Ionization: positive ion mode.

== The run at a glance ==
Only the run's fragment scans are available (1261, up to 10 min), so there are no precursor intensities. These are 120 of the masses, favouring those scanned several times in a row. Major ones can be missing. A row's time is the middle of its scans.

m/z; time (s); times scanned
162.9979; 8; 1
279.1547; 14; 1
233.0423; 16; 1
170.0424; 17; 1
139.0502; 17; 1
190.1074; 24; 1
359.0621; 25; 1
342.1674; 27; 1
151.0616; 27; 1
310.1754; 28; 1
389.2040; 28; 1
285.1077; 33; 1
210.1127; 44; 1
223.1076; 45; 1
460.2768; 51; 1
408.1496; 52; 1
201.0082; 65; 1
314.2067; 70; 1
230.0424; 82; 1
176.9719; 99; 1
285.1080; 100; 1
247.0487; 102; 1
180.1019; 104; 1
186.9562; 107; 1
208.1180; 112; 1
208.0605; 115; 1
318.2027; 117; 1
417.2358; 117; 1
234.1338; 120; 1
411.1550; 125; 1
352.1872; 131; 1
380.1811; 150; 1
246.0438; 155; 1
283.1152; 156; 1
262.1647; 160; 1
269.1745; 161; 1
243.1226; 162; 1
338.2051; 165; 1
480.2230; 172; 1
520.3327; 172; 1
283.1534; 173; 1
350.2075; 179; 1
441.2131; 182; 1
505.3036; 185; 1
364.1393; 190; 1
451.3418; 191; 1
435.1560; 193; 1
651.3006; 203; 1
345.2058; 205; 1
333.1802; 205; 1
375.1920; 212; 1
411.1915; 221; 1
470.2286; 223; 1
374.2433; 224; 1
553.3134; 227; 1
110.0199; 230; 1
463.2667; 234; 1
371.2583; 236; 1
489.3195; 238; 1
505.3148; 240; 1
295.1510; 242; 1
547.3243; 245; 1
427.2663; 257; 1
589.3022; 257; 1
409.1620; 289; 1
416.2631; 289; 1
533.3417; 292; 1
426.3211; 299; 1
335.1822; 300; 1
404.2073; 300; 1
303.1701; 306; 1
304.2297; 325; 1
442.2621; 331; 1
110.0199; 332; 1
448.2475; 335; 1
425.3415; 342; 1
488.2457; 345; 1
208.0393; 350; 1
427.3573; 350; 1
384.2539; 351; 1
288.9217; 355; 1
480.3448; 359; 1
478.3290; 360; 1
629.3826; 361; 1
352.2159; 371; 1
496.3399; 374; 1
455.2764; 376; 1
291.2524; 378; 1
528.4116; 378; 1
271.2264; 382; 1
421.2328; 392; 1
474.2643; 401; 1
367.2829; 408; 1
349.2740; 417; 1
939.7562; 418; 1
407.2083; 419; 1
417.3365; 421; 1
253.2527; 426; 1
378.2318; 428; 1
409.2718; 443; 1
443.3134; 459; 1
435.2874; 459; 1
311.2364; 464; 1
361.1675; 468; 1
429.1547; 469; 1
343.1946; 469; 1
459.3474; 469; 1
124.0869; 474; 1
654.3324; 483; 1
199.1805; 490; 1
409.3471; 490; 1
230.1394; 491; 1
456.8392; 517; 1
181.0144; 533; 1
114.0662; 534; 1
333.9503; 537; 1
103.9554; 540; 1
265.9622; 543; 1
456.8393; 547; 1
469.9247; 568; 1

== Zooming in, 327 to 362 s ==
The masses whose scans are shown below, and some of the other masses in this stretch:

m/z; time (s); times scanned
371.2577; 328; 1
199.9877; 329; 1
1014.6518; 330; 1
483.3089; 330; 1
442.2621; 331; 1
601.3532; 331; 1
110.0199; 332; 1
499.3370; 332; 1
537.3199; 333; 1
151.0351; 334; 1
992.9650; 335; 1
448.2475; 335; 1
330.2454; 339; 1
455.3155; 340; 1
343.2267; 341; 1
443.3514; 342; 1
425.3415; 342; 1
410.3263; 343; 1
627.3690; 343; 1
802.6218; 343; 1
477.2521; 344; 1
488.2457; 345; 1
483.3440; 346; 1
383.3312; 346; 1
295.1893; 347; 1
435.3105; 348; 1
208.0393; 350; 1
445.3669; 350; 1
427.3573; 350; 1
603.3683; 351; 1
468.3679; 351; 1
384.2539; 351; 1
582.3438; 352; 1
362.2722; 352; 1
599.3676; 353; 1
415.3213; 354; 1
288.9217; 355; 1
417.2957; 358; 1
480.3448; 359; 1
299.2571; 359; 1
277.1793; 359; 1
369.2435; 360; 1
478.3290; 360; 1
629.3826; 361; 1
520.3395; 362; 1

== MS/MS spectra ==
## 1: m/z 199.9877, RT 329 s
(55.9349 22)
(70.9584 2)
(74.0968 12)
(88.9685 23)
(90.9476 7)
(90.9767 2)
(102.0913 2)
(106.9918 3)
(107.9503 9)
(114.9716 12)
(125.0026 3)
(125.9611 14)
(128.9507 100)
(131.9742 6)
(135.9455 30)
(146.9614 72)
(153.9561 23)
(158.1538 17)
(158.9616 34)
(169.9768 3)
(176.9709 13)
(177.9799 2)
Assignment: Likely inorganic or metal-containing ion. (p = 0.80)

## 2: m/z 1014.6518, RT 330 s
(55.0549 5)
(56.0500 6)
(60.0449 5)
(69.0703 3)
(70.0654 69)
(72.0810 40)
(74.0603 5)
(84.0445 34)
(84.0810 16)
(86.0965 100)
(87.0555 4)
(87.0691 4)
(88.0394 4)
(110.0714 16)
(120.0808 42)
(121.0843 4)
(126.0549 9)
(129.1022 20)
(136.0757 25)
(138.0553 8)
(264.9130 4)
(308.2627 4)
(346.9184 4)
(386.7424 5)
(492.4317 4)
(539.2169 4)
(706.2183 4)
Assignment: Low-mass fragments fit 138.0553 C7H8NO2+, 136.0757 C8H10NO+, 129.1022 C6H13N2O+, 126.0549 C6H8NO2+, 120.0808 C8H10N+, 110.0714 C5H8N3+, 86.0965 C5H12N+, 84.0810 C5H10N+, 84.0445 C4H6NO+, 74.0603 C3H8NO+, 72.0810 C4H10N+, 70.0654 C4H8N+, 56.0500 C3H6N+. Possible markers: 136.0757 (tyrosine immonium), 120.0808 (phenylalanine immonium), 110.0714 (histidine immonium).

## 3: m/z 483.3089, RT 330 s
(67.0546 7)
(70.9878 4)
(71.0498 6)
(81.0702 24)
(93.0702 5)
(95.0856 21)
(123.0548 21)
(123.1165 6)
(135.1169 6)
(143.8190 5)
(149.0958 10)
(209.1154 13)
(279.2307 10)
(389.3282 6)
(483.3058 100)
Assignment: C28H44NaO5+; most likely C28H44O5 as [M+Na]+. No structure assigned. This scan alone may not settle the call. (p = 0.83).
Fragment ions:
483.3058 C28H44NaO5+ (precursor)
279.2307 C16H32NaO2+
209.1154 C10H18NaO3+
149.0958 C10H13O+
135.1169 C10H15+
123.1165 C9H15+
95.0856 C7H11+
93.0702 C7H9+
81.0702 C6H9+
71.0498 C4H7O+
67.0546 C5H7+

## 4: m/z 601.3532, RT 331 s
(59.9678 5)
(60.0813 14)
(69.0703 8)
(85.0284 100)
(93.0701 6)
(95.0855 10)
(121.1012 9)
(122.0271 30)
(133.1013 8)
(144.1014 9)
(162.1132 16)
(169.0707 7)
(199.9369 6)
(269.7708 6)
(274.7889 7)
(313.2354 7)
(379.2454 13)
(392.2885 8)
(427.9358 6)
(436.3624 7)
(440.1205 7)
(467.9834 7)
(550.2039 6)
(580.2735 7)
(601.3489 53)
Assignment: Low-mass fragments fit 162.1132 C7H16NO3+, 133.1013 C10H13+, 121.1012 C9H13+, 95.0855 C7H11+, 93.0701 C7H9+, 85.0284 C4H5O2+, 69.0703 C5H9+, 60.0813 C3H10N+. Possible markers: 85.0284 (the acylcarnitine marker).

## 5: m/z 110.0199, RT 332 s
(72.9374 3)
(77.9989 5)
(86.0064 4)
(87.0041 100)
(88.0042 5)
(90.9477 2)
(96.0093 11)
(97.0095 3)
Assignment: Likely inorganic or metal-containing ion. This scan alone may not settle the call. (p = 0.90)

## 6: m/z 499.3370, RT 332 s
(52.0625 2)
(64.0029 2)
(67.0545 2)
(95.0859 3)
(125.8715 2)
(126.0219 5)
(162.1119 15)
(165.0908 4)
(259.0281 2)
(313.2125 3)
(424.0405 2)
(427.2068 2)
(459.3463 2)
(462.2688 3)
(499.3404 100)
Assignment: Best ion formula, uncertain: C29H48NaO5+. This scan alone may not settle the call.

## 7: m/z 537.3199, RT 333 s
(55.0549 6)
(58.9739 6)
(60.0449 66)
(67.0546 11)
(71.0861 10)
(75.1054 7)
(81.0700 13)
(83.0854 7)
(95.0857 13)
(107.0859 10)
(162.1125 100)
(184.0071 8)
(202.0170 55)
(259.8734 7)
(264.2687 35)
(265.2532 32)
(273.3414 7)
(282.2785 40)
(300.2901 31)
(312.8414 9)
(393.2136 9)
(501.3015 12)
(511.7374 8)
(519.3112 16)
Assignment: Formula candidates: C25H49N2O8S+, score 0.30. Losses from the precursor: H2O to 519.3112. Low-mass fragments fit 162.1125 C7H16NO3+, 107.0859 C8H11+, 95.0857 C7H11+, 83.0854 C6H11+, 81.0700 C6H9+, 71.0861 C5H11+, 67.0546 C5H7+, 60.0449 C2H6NO+, 55.0549 C4H7+.

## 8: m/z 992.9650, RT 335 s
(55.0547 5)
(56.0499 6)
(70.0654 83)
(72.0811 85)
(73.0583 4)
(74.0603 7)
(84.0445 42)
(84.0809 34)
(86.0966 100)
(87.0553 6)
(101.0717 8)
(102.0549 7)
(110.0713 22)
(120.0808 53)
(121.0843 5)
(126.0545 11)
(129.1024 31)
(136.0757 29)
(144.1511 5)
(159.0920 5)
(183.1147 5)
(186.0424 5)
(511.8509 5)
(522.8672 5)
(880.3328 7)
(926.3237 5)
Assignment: Low-mass fragments fit 159.0920 C10H11N2+, 136.0757 C8H10NO+, 129.1024 C6H13N2O+, 120.0808 C8H10N+, 110.0713 C5H8N3+, 102.0549 C4H8NO2+, 101.0717 C4H9N2O+, 87.0553 C3H7N2O+, 86.0966 C5H12N+, 84.0809 C5H10N+, 84.0445 C4H6NO+, 74.0603 C3H8NO+, 72.0811 C4H10N+, 70.0654 C4H8N+, 56.0499 C3H6N+, 55.0547 C4H7+. Possible markers: 136.0757 (tyrosine immonium), 120.0808 (phenylalanine immonium), 110.0713 (histidine immonium).

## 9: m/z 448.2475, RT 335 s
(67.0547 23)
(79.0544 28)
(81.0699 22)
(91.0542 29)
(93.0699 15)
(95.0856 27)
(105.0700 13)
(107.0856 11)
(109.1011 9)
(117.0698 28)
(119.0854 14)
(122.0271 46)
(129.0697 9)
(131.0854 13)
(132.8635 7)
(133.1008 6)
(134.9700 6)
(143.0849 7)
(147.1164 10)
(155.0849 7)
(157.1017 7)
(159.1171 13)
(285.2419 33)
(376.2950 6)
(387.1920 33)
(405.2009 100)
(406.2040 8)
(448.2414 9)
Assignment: Low-mass fragments fit 159.1171 C12H15+, 157.1017 C12H13+, 155.0849 C12H11+, 147.1164 C11H15+, 143.0849 C11H11+, 133.1008 C10H13+, 131.0854 C10H11+, 129.0697 C10H9+, 119.0854 C9H11+, 117.0698 C9H9+, 109.1011 C8H13+, 107.0856 C8H11+, 105.0700 C8H9+, 95.0856 C7H11+, 93.0699 C7H9+, 91.0542 C7H7+, 81.0699 C6H9+, 79.0544 C6H7+, 67.0547 C5H7+. Possible markers: 91.0542 (benzyl or tropylium).

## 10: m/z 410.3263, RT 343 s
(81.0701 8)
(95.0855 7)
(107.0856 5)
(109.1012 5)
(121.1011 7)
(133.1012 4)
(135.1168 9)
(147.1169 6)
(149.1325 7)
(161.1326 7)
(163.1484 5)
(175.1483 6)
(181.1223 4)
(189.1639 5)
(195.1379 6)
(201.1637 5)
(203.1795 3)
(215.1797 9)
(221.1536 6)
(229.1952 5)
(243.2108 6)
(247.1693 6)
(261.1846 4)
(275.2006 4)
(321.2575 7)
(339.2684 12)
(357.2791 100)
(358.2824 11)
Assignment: Level 2: Deoxycholic acid | C24H40O4 | [M+NH4]+ | CC(CCC(=O)O)C1CCC2C3CCC4CC(O)CCC4(C)C3CC(O)C12C The isomer ChenoDeoxyCholic acid (CC(CCC(=O)O)C1CCC2C3C(O)CC4CC(O)CCC4(C)C3CCC12C) fits about as well.
Fragment ions:
357.2791 C24H37O2+
339.2684 C24H35O+
321.2575 C24H33+
221.1536 C14H21O2+
215.1797 C16H23+
201.1637 C15H21+
195.1379 C12H19O2+
189.1639 C14H21+
181.1223 C11H17O2+
175.1483 C13H19+
163.1484 C12H19+
161.1326 C12H17+
149.1325 C11H17+
147.1169 C11H15+
135.1168 C10H15+
133.1012 C10H13+
121.1011 C9H13+
109.1012 C8H13+
107.0856 C8H11+
95.0855 C7H11+
81.0701 C6H9+

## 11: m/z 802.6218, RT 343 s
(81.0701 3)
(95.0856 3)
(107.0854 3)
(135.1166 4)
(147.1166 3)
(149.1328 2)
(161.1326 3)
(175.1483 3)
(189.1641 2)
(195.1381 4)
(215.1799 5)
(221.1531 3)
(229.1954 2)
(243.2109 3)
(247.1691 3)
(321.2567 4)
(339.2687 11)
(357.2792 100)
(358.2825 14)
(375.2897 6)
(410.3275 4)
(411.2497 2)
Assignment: Elutes with scan 10, and together they fit one molecule, C24H40O4, as [M+NH4]+ there and [2M+NH4]+ here. So this ion is probably C48H84NO8+.
Fragment ions:
410.3275 C24H44NO4+
375.2897 C24H39O3+
357.2792 C24H37O2+
339.2687 C24H35O+
321.2567 C24H33+
215.1799 C16H23+
195.1381 C12H19O2+

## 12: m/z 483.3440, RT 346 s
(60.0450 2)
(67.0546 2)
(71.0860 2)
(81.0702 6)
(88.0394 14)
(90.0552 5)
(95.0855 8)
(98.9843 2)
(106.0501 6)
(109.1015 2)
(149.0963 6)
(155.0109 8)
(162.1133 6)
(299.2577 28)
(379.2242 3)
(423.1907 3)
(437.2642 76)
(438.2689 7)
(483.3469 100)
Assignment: Composition C29H48NaO4+; not identified further. Another ion of the same compound would help confirm this.

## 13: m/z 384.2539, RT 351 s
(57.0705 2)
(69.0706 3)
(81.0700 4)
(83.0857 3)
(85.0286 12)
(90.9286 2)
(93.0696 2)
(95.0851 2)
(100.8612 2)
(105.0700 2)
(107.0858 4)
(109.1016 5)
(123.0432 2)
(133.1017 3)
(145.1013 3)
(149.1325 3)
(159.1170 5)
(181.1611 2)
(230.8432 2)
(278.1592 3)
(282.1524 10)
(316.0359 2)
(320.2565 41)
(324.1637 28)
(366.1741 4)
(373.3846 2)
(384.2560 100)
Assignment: C19H39NNaO3S+; most likely C19H39NO3S as [M+Na]+. No structure assigned. Another ion of the same compound would help confirm this. (p = 0.86).
Fragment ions:
384.2560 C19H39NNaO3S+ (precursor)
320.2565 C18H35NNaO2+
159.1170 C12H15+
149.1325 C11H17+
145.1013 C11H13+
133.1017 C10H13+
123.0432 C7H7O2+
109.1016 C8H13+
107.0858 C8H11+
105.0700 C8H9+
95.0851 C7H11+
93.0696 C7H9+
85.0286 C4H5O2+
83.0857 C6H11+
81.0700 C6H9+
69.0706 C5H9+
57.0705 C4H9+

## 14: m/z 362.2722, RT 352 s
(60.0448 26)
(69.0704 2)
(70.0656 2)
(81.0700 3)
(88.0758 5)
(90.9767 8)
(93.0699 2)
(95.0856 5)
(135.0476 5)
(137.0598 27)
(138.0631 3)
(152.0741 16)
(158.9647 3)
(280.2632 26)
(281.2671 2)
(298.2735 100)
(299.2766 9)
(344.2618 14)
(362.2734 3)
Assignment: Comes out with scan 13, and together they fit one molecule, C19H39NO3S, as [M+Na]+ there and [M+H]+ here. That would make the ion C19H40NO3S+.
Fragment ions:
362.2734 C19H40NO3S+ (precursor)
344.2618 C19H38NO2S+
298.2735 C18H36NO2+
280.2632 C18H34NO+
152.0741 C5H14NO2S+
137.0598 C8H9O2+
135.0476 C5H11O2S+
95.0856 C7H11+
88.0758 C4H10NO+
60.0448 C2H6NO+
Candidates for C19H39NO3S [M+H]+, with the chance of each:
CCCCCCCCCCCCCC(=O)NC(CO)CCS(C)=O (in silico): 0.19
something else: 0.81

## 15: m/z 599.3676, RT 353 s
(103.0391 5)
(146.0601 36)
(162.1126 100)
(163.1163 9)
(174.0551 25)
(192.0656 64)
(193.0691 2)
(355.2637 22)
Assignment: Best ion formula, uncertain: C34H51N2O7+. (p = 0.66).
Fragment ions:
355.2637 C24H35O2+
192.0656 C10H10NO3+
174.0551 C10H8NO2+
162.1126 C7H16NO3+
146.0601 C9H8NO+
103.0391 C4H7O3+
Candidates for C34H47NO7 [M+NH4]+, with the chance of each:
CC(CCC(=O)O)C1CCC2C3C(O)CC4CC(OC(=O)CC5C(=O)Nc6ccccc65)CCC4(C)C3CC(O)C12C (in silico): 0.21
something else: 0.79

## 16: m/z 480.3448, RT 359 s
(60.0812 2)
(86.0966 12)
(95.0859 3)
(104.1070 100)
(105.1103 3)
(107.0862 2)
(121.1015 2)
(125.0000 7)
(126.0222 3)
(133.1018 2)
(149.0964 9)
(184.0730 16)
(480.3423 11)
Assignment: Composition C24H51NO6P+; not identified further. (p = 1.00).
Fragment ions:
480.3423 C24H51NO6P+ (precursor)
184.0730 C5H15NO4P+
149.0964 C10H13O+
125.0000 C2H6O4P+
104.1070 C5H14NO+
86.0966 C5H12N+

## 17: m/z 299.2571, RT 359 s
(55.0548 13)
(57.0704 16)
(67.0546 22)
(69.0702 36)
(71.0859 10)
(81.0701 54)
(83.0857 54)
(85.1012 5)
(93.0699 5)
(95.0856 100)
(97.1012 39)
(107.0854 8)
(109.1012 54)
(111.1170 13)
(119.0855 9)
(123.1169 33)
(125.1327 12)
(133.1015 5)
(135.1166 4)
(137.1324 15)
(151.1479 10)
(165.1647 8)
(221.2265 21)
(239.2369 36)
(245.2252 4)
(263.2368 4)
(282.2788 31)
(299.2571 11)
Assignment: Composition C18H35O3+; not identified further. (p = 1.00).
Fragment ions:
299.2571 C18H35O3+ (precursor)
263.2368 C18H31O+
239.2369 C16H31O+
221.2265 C16H29+
165.1647 C12H21+
151.1479 C11H19+
137.1324 C10H17+
135.1166 C10H15+
133.1015 C10H13+
125.1327 C9H17+
123.1169 C9H15+
119.0855 C9H11+
111.1170 C8H15+
109.1012 C8H13+
107.0854 C8H11+
97.1012 C7H13+
95.0856 C7H11+
93.0699 C7H9+
85.1012 C6H13+
83.0857 C6H11+
81.0701 C6H9+
71.0859 C5H11+
69.0702 C5H9+
67.0546 C5H7+
57.0704 C4H9+
55.0548 C4H7+

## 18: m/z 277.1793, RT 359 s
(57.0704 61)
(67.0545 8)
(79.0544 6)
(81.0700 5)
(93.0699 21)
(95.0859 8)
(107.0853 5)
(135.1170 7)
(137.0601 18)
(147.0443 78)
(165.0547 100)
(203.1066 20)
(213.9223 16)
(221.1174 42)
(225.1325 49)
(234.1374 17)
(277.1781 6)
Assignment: [M+H]+ of C17H24O3; best candidate, uncertain: 3,5-Di-tert-butyl-4-hydroxycinnamic acid, (E)-, CC(C)(C)c1cc(C=CC(=O)O)cc(C(C)(C)C)c1O. (p = 0.62).
Fragment ions:
277.1781 C17H25O3+ (precursor)
221.1174 C13H17O3+
203.1066 C13H15O2+
165.0547 C9H9O3+
147.0443 C9H7O2+
137.0601 C8H9O2+
135.1170 C10H15+
107.0853 C8H11+
95.0859 C7H11+
93.0699 C7H9+
81.0700 C6H9+
79.0544 C6H7+
67.0545 C5H7+
57.0704 C4H9+
Candidates for C17H24O3 [M+H]+, with the chance of each:
3,5-Di-tert-butyl-4-hydroxycinnamic acid, (E)-, CC(C)(C)c1cc(C=CC(=O)O)cc(C(C)(C)C)c1O: 0.62
3-(3,5-ditert-butyl-2-hydroxyphenyl)prop-2-enoic acid, CC(C)(C)c1cc(C=CC(=O)O)c(O)c(C(C)(C)C)c1: 0.04
6,8-ditert-butyl-2-hydroxy-2,3-dihydrochromen-4-one, CC(C)(C)c1cc2c(c(C(C)(C)C)c1)OC(O)CC2=O: 0.03
something else: 0.31

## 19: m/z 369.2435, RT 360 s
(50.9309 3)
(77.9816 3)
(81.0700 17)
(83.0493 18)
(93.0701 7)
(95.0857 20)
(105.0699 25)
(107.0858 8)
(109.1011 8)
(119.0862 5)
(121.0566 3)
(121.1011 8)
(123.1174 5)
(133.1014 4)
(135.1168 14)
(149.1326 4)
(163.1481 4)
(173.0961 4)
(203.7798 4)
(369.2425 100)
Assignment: Best ion formula, uncertain: C24H33O3+. (p = 0.69).
Fragment ions:
369.2425 C24H33O3+ (precursor)
173.0961 C12H13O+
163.1481 C12H19+
149.1326 C11H17+
135.1168 C10H15+
133.1014 C10H13+
123.1174 C9H15+
121.1011 C9H13+
119.0862 C9H11+
109.1011 C8H13+
107.0858 C8H11+
105.0699 C8H9+
95.0857 C7H11+
93.0701 C7H9+
83.0493 C5H7O+
81.0700 C6H9+

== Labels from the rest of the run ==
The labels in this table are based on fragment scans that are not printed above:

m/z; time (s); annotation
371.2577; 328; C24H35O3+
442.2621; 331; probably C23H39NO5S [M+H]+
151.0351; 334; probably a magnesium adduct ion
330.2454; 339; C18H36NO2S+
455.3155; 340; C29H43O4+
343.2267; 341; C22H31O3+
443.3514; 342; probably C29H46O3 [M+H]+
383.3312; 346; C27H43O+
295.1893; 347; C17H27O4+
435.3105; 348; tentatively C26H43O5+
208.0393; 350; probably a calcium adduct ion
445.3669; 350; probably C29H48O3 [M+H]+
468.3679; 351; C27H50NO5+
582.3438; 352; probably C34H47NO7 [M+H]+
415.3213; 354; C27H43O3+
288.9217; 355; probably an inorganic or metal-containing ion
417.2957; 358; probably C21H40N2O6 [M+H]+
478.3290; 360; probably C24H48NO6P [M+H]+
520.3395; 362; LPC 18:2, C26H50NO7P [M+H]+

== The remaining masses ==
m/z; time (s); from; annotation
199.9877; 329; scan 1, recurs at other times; probably an inorganic or metal-containing ion (perhaps background, or a peak's tail)
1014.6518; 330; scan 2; unknown
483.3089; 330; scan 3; probably C28H44O5 [M+Na]+
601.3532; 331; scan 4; unknown
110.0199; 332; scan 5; probably an inorganic or metal-containing ion
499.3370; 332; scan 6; tentatively C29H48NaO5+
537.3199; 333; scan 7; unknown
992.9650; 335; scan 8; unknown
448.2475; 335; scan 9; unknown
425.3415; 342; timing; probably [M+H-H2O]+ of the molecule that gives 443.3514 (C29H46O3)
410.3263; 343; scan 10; putatively Deoxycholic acid or an isomer, C24H40O4 [M+NH4]+
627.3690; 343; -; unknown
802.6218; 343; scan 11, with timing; probably [2M+NH4]+ of the molecule that gives 410.3263 (putatively Deoxycholic acid or an isomer)
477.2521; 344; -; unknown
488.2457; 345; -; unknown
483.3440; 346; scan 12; probably C29H48NaO4+
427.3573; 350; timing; probably [M+H-H2O]+ of the molecule that gives 445.3669 (C29H48O3)
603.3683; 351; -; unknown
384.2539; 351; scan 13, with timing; probably [M+Na]+ of the molecule that gives 362.2722 (C19H39NO3S)
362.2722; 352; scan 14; probably C19H39NO3S [M+H]+
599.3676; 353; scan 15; tentatively C34H51N2O7+
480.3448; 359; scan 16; C24H51NO6P+
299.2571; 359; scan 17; C18H35O3+
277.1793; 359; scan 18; tentatively 3,5-Di-tert-butyl-4-hydroxycinnamic acid, (E)-, C17H24O3 [M+H]+, usually a lab contaminant
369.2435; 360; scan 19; tentatively C24H33O3+
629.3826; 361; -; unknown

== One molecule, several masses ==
- At 342 s, 2 masses probably come from one molecule, C29H46O3: 443.3514 [M+H]+ and 425.3415 [M+H-H2O]+.
- At 343 s, 2 masses probably come from one molecule, putatively Deoxycholic acid or an isomer (C24H40O4): 410.3263 [M+NH4]+ and 802.6218 [2M+NH4]+.
- At 350 s, 2 masses probably come from one molecule, C29H48O3: 445.3669 [M+H]+ and 427.3573 [M+H-H2O]+.
- At 352 s, 2 masses probably come from one molecule, C19H39NO3S: 362.2722 [M+H]+ and 384.2539 [M+Na]+.